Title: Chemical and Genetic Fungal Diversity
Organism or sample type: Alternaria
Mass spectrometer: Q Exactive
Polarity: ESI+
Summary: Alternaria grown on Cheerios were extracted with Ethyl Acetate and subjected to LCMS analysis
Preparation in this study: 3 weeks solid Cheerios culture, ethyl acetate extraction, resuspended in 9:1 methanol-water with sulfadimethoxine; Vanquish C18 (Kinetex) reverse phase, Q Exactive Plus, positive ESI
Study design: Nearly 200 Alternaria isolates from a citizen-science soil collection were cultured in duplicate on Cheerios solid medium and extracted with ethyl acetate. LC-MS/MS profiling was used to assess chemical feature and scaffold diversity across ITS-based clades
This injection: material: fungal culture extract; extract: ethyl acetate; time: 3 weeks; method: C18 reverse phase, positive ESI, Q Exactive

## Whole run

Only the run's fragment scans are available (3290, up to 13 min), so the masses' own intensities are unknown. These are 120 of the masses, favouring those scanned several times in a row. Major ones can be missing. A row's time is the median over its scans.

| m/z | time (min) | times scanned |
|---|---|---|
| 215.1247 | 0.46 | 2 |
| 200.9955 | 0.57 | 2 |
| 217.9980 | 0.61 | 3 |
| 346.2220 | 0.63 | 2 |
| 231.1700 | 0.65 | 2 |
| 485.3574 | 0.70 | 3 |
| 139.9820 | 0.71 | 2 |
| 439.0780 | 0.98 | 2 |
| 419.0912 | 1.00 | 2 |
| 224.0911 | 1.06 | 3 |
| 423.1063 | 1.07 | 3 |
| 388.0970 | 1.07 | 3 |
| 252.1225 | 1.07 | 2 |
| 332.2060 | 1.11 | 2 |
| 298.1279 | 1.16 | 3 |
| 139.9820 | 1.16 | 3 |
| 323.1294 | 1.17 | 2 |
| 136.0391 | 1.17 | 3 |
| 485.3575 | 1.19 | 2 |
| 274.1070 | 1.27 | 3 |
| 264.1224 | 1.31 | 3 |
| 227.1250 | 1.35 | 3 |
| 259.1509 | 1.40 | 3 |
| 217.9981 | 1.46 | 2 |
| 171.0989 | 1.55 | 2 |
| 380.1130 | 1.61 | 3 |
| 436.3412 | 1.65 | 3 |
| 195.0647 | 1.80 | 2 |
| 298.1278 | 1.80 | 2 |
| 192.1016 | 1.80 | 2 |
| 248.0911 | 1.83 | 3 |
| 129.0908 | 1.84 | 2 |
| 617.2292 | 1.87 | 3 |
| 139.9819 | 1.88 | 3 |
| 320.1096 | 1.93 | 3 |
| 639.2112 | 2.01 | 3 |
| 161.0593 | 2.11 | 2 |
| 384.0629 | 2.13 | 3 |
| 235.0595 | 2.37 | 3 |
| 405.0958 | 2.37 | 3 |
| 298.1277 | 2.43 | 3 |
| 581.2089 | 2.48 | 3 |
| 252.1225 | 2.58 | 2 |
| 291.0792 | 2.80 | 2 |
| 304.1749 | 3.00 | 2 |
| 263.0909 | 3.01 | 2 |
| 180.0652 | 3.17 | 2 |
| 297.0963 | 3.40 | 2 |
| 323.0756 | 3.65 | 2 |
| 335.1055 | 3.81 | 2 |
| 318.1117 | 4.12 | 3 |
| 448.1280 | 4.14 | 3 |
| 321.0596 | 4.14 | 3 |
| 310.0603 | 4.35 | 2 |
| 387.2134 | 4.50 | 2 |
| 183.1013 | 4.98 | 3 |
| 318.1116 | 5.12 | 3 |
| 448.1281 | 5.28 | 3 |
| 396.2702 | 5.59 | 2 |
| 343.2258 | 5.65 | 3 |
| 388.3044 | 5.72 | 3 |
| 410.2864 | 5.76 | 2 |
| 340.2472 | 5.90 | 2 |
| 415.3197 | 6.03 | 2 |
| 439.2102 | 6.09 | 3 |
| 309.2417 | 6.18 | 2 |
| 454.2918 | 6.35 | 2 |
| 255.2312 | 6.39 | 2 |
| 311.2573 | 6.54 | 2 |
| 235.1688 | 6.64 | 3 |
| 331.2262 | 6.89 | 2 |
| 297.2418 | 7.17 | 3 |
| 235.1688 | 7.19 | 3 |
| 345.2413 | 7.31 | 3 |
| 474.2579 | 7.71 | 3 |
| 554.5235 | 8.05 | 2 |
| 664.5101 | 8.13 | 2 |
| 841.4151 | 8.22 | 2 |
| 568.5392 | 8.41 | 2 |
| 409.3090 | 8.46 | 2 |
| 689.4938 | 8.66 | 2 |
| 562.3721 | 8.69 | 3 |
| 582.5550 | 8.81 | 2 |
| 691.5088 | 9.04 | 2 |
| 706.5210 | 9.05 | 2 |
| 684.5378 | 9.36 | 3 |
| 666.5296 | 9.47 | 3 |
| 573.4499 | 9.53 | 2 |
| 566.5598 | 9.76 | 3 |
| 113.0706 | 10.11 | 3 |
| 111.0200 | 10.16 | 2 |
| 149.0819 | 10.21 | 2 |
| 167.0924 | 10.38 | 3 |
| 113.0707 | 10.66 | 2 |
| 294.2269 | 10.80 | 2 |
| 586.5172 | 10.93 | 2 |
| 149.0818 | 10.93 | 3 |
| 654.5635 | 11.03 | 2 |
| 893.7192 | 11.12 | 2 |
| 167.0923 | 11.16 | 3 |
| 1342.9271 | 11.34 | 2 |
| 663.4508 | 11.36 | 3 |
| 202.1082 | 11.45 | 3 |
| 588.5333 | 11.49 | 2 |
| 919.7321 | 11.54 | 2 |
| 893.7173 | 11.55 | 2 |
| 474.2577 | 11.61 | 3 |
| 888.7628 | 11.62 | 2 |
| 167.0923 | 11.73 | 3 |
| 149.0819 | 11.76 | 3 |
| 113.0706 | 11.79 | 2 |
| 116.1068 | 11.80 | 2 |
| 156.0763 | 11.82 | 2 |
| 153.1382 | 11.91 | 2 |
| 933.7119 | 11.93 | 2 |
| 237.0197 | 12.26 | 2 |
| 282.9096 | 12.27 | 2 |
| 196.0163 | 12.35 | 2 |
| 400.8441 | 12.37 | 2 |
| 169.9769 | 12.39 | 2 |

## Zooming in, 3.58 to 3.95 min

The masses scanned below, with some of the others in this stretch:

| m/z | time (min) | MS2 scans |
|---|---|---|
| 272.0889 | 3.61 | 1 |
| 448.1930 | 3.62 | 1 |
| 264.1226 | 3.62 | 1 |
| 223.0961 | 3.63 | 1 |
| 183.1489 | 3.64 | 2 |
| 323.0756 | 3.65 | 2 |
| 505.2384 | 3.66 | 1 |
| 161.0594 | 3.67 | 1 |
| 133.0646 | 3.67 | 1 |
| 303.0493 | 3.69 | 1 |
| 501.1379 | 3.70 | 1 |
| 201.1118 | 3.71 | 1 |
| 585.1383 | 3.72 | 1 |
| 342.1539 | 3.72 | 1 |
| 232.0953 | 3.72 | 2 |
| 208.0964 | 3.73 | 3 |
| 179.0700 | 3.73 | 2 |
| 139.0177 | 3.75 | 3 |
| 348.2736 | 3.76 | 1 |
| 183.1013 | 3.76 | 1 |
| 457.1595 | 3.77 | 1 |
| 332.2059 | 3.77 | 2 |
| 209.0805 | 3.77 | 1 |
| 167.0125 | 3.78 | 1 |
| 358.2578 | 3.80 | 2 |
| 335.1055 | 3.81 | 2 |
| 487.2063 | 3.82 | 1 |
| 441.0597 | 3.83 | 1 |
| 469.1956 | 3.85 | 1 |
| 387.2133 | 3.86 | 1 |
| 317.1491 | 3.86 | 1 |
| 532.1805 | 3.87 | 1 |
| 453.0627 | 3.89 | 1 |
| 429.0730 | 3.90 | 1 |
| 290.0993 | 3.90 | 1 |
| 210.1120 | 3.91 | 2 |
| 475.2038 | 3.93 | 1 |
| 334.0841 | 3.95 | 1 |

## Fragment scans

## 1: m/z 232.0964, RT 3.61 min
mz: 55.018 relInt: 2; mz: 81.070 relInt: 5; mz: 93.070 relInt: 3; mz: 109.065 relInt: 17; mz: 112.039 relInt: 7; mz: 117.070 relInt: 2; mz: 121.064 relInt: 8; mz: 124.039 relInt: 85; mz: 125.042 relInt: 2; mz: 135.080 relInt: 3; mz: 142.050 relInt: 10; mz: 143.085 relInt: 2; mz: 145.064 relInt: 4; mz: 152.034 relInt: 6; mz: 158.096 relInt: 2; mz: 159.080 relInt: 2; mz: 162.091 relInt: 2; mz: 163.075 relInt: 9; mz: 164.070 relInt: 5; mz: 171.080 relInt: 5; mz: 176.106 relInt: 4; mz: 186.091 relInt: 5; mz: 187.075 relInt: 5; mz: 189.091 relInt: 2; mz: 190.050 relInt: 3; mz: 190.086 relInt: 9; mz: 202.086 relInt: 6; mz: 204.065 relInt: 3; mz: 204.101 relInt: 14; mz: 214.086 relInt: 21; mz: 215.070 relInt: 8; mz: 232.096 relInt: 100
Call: Assigned product ions: 214.086 C13H12NO2+, 124.039 C6H6NO2+. Ion formula C13H14NO3+; adduct and structure open. Estimated probability 0.99.

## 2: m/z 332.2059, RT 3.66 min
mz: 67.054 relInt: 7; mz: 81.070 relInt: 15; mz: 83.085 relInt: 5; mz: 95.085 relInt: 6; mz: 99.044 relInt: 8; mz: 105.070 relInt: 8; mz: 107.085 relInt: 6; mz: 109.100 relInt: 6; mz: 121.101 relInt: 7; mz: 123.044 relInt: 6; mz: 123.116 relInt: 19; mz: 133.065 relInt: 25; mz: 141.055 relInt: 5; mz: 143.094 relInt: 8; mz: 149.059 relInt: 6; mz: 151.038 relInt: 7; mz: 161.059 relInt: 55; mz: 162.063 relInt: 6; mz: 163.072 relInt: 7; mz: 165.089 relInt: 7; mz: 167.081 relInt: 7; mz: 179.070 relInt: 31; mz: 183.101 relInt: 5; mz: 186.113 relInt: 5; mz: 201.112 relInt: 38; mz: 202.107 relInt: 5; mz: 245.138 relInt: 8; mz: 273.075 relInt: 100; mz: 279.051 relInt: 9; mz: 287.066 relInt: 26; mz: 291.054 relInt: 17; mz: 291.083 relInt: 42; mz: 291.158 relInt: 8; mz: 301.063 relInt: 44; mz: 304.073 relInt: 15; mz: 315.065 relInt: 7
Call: Tentative composition C16H30NO6+. A better scan would help confirm this.

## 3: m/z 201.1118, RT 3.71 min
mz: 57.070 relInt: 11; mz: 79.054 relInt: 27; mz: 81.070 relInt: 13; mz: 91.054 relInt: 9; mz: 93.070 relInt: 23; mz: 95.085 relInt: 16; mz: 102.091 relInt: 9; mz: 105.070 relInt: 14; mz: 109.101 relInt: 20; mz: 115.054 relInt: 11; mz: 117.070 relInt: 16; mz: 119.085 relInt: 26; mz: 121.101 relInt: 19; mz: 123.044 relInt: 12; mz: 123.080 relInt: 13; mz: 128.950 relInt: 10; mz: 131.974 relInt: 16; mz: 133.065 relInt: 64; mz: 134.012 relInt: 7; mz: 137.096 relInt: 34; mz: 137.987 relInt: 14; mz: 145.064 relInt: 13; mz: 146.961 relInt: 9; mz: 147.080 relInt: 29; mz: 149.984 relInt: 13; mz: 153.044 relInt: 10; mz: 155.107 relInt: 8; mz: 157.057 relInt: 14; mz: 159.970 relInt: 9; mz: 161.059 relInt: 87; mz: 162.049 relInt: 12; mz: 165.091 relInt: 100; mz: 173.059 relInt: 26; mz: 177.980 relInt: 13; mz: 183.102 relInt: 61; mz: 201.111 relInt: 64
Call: Losses from the precursor: H2O to 183.102, 2 H2O to 165.091, 3 H2O to 147.080, CH2O2 + H2O to 137.096. Peaks explained: 183.102 C10H15O3+, 165.091 C10H13O2+, 147.080 C10H11O+, 137.096 C9H13O+, 133.065 C9H9O+, 79.054 C6H7+. Likely formula C10H16O4 ([M+H]+, ion C10H17O4+). Estimated probability 0.84.

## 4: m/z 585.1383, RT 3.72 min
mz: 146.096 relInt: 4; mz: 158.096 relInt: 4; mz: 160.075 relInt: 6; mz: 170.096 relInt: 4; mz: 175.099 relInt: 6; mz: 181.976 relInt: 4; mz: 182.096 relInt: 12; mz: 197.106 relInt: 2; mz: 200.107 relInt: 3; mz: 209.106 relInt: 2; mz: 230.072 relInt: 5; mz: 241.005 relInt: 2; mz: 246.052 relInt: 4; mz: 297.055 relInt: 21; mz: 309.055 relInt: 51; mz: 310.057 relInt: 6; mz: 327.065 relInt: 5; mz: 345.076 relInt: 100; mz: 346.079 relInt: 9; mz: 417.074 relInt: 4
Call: No confident formula. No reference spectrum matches.

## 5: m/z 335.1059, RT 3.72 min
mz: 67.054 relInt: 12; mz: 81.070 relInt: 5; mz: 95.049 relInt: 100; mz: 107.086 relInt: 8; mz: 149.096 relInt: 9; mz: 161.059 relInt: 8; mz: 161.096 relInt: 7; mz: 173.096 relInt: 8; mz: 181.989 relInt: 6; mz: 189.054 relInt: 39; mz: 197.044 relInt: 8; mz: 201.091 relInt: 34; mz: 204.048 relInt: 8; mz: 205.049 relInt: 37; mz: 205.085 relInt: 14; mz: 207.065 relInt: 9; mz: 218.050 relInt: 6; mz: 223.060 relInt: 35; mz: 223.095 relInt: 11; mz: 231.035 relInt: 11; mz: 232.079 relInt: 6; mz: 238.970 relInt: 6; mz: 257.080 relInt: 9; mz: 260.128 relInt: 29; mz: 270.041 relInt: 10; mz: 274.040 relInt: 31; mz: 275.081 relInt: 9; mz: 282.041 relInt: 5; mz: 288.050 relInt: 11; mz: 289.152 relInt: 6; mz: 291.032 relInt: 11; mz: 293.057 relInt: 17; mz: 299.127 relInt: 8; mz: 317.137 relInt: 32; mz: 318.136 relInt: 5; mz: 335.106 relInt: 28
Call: Tentative composition C16H19N2O4S+. A better scan would help confirm this. Estimated probability 0.72.

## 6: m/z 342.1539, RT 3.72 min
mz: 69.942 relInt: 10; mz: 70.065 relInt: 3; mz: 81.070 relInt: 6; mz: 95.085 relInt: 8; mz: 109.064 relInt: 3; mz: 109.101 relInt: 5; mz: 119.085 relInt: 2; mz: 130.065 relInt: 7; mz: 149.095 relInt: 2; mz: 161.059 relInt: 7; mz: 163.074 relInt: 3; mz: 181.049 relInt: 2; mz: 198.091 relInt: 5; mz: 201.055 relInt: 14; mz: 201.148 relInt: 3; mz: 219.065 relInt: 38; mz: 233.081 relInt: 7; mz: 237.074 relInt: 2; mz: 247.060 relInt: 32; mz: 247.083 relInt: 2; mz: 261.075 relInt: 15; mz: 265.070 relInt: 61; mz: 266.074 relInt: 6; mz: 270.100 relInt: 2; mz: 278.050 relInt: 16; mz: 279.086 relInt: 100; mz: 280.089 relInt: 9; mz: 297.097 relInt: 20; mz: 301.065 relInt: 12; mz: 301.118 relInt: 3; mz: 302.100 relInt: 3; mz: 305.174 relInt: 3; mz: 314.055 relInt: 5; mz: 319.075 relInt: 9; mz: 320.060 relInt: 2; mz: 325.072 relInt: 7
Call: Fragments: 297.097 C14H17O7+, 279.086 C14H15O6+, 265.070 C13H13O6+, 247.060 C13H11O5+. Likely formula C16H20O7 ([M+NH4]+, ion C16H24NO7+). Estimated probability 0.96.

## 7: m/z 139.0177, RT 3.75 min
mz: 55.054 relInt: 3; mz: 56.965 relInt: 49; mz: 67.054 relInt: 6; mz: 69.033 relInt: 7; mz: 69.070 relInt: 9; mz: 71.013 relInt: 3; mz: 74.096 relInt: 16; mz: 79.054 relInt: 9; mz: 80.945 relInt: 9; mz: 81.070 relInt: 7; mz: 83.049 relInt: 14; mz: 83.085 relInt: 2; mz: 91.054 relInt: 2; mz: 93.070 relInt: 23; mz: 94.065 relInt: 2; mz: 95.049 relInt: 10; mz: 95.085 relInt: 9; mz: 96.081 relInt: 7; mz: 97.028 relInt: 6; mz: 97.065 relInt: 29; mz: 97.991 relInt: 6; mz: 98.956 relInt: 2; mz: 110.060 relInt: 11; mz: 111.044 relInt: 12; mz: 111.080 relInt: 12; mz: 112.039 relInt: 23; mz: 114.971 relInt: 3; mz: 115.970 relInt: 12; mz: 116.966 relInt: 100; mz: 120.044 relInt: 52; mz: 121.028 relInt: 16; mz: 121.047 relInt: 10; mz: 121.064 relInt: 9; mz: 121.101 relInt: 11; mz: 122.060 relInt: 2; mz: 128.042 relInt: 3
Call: No confident formula. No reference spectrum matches.

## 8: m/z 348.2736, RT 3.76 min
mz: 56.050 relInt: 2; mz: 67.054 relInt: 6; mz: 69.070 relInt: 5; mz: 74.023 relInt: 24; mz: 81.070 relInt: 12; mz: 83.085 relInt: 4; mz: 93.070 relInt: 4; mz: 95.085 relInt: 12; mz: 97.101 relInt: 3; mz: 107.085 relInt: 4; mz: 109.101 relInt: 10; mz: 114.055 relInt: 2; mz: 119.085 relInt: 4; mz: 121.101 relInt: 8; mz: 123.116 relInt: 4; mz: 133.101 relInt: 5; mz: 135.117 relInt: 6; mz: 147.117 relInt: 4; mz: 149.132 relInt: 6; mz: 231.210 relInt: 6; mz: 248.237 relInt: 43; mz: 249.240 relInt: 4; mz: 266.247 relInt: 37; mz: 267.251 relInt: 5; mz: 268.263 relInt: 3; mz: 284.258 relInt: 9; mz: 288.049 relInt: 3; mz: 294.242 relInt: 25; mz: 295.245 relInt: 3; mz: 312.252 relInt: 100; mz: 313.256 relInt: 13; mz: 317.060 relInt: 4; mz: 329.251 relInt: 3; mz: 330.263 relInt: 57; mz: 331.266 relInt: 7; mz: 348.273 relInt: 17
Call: Peaks explained: 330.263 C18H36NO4+, 312.252 C18H34NO3+, 294.242 C18H32NO2+, 266.247 C17H32NO+, 248.237 C17H30N+, 74.023 C2H4NO2+. Likely formula C18H37NO5 ([M+H]+, ion C18H38NO5+). Estimated probability 1.00.

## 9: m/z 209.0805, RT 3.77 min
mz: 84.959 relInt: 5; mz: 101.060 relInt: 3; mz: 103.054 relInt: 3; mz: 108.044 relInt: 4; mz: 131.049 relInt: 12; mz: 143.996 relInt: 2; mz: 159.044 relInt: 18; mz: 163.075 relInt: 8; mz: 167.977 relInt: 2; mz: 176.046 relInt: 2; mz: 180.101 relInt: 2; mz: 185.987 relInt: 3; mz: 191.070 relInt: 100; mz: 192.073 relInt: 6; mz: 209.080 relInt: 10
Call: Fragments: 191.070 C11H11O3+, 163.075 C10H11O2+, 159.044 C10H7O2+, 131.049 C9H7O+. Likely formula C11H12O4 ([M+H]+, ion C11H13O4+). Estimated probability 0.94.

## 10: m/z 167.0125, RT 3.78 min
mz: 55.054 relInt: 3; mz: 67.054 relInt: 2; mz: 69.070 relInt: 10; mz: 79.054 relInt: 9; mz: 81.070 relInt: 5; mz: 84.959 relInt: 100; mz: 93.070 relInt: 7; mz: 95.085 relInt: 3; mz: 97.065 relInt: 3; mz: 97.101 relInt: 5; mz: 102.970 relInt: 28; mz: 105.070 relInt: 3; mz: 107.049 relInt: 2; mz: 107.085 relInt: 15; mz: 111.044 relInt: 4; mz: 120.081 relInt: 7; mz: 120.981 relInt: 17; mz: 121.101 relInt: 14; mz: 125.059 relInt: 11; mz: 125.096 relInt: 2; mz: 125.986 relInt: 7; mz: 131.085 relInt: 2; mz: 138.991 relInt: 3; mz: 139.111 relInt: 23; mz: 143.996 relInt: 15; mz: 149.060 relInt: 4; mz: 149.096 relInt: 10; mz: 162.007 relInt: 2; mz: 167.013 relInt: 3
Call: Reads as inorganic or metal-containing ion. A better scan would help confirm this. Estimated probability 0.78.

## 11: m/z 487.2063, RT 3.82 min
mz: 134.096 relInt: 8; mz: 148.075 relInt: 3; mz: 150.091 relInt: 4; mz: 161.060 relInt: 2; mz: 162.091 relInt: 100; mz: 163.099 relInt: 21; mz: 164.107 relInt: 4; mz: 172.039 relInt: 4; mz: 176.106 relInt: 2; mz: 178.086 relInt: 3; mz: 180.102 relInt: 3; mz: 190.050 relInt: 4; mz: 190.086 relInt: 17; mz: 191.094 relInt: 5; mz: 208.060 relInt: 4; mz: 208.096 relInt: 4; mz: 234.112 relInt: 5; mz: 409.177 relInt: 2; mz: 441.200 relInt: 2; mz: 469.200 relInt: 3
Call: Tentative composition C25H31N2O8+. This ion alone may not settle the call. Estimated probability 0.82.

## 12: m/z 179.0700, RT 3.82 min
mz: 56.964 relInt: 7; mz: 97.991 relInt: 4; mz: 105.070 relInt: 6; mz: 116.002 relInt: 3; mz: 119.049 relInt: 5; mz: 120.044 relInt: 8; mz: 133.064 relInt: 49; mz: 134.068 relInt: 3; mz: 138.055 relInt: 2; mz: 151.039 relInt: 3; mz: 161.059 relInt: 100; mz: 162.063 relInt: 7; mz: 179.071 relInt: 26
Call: Fragments: 161.059 C10H9O2+, 133.064 C9H9O+, 105.070 C8H9+. Ion formula C10H11O3+; adduct and structure open. Estimated probability 1.00. Likely class: Cinnamic acids and derivatives.

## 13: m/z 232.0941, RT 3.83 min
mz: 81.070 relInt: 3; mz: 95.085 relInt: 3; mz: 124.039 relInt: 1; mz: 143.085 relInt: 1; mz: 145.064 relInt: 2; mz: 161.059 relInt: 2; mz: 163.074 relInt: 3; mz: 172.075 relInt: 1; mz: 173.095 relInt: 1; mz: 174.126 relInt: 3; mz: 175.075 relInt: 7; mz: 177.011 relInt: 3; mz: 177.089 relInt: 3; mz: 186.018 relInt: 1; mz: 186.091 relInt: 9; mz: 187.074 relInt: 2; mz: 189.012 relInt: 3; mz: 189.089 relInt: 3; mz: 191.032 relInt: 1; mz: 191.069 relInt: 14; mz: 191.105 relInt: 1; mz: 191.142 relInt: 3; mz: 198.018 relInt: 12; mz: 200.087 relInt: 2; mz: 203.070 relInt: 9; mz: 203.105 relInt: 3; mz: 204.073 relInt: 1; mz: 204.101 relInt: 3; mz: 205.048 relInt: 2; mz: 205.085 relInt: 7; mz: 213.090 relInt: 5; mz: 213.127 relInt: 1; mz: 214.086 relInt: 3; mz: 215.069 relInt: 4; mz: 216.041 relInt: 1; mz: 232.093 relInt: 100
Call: Losses from the precursor: HNCO to 189.089. Ion formula C11H15NNaO3+; adduct and structure open. This ion alone may not settle the call.

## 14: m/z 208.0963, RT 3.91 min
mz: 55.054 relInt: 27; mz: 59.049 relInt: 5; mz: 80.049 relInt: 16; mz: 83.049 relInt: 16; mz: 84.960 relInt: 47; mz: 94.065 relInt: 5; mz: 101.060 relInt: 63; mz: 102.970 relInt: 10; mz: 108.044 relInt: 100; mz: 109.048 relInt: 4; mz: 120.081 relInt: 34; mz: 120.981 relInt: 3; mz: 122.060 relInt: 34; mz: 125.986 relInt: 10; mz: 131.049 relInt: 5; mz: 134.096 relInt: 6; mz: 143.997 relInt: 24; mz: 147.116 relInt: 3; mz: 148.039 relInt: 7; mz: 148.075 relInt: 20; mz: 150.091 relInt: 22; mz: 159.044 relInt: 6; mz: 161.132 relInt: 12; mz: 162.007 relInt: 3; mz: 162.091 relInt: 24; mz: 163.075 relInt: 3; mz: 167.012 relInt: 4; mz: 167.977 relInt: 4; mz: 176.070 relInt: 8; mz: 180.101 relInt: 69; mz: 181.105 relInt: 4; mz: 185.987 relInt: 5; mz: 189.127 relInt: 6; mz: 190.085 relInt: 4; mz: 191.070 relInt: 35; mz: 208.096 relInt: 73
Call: Assigned product ions: 191.070 C11H11O3+, 180.101 C10H14NO2+, 108.044 C6H6NO+, 101.060 C5H9O2+. Ion formula C11H14NO3+; adduct and structure open. Estimated probability 0.99.

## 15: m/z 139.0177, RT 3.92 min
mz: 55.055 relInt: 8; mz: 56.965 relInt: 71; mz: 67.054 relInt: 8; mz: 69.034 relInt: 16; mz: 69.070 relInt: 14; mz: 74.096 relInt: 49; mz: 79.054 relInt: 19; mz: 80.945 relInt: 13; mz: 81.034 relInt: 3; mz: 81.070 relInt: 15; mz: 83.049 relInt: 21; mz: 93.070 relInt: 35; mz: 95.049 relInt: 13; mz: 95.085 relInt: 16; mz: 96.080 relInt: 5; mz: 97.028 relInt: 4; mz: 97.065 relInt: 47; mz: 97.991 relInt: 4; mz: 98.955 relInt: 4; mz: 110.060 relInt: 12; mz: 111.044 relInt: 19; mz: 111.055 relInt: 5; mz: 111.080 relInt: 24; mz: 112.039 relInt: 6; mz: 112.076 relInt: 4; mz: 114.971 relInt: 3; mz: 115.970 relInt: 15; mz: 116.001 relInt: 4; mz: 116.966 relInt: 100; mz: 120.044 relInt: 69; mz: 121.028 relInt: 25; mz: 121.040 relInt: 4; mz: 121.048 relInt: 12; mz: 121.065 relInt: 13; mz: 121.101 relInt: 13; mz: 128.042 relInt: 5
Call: Reads as calcium adduct ion (CaC4H7N2O+). A better scan would help confirm this. Estimated probability 0.77.

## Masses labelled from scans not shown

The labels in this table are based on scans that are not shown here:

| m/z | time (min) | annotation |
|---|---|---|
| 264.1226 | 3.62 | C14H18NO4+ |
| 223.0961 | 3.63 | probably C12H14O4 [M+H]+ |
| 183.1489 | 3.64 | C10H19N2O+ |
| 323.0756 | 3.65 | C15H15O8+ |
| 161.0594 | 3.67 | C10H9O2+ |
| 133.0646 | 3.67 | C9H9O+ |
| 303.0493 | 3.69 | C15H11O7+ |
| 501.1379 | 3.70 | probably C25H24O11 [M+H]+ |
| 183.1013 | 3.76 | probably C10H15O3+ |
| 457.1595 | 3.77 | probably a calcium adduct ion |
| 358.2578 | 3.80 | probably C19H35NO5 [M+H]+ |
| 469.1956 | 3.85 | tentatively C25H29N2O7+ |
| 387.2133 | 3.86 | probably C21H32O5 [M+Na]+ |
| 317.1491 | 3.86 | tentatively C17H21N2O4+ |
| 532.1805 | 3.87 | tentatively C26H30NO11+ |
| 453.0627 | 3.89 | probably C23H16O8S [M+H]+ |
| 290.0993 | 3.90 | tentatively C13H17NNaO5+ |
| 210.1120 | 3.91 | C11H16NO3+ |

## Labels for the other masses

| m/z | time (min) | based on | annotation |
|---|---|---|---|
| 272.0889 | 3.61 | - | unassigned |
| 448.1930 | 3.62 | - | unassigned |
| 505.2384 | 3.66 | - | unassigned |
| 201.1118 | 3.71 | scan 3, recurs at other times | probably C10H16O4 [M+H]+ (perhaps background, or a peak's tail) |
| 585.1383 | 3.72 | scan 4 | unassigned |
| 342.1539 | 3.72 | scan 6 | probably C16H20O7 [M+NH4]+ |
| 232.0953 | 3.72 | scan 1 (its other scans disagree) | C13H14NO3+ |
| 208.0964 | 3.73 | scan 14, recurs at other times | C11H14NO3+ (perhaps background, or a peak's tail) |
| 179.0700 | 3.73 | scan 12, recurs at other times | C10H11O3+ (perhaps background, or a peak's tail) |
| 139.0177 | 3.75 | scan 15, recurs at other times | probably a calcium adduct ion (perhaps background, or a peak's tail) |
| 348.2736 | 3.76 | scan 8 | probably C18H37NO5 [M+H]+ |
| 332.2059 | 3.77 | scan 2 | tentatively C16H30NO6+ |
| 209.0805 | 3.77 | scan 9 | probably C11H12O4 [M+H]+ |
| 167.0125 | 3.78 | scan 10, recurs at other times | probably an inorganic or metal-containing ion (perhaps background, or a peak's tail) |
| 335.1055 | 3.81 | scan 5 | tentatively C16H19N2O4S+ |
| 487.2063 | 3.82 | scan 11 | tentatively C25H31N2O8+ |
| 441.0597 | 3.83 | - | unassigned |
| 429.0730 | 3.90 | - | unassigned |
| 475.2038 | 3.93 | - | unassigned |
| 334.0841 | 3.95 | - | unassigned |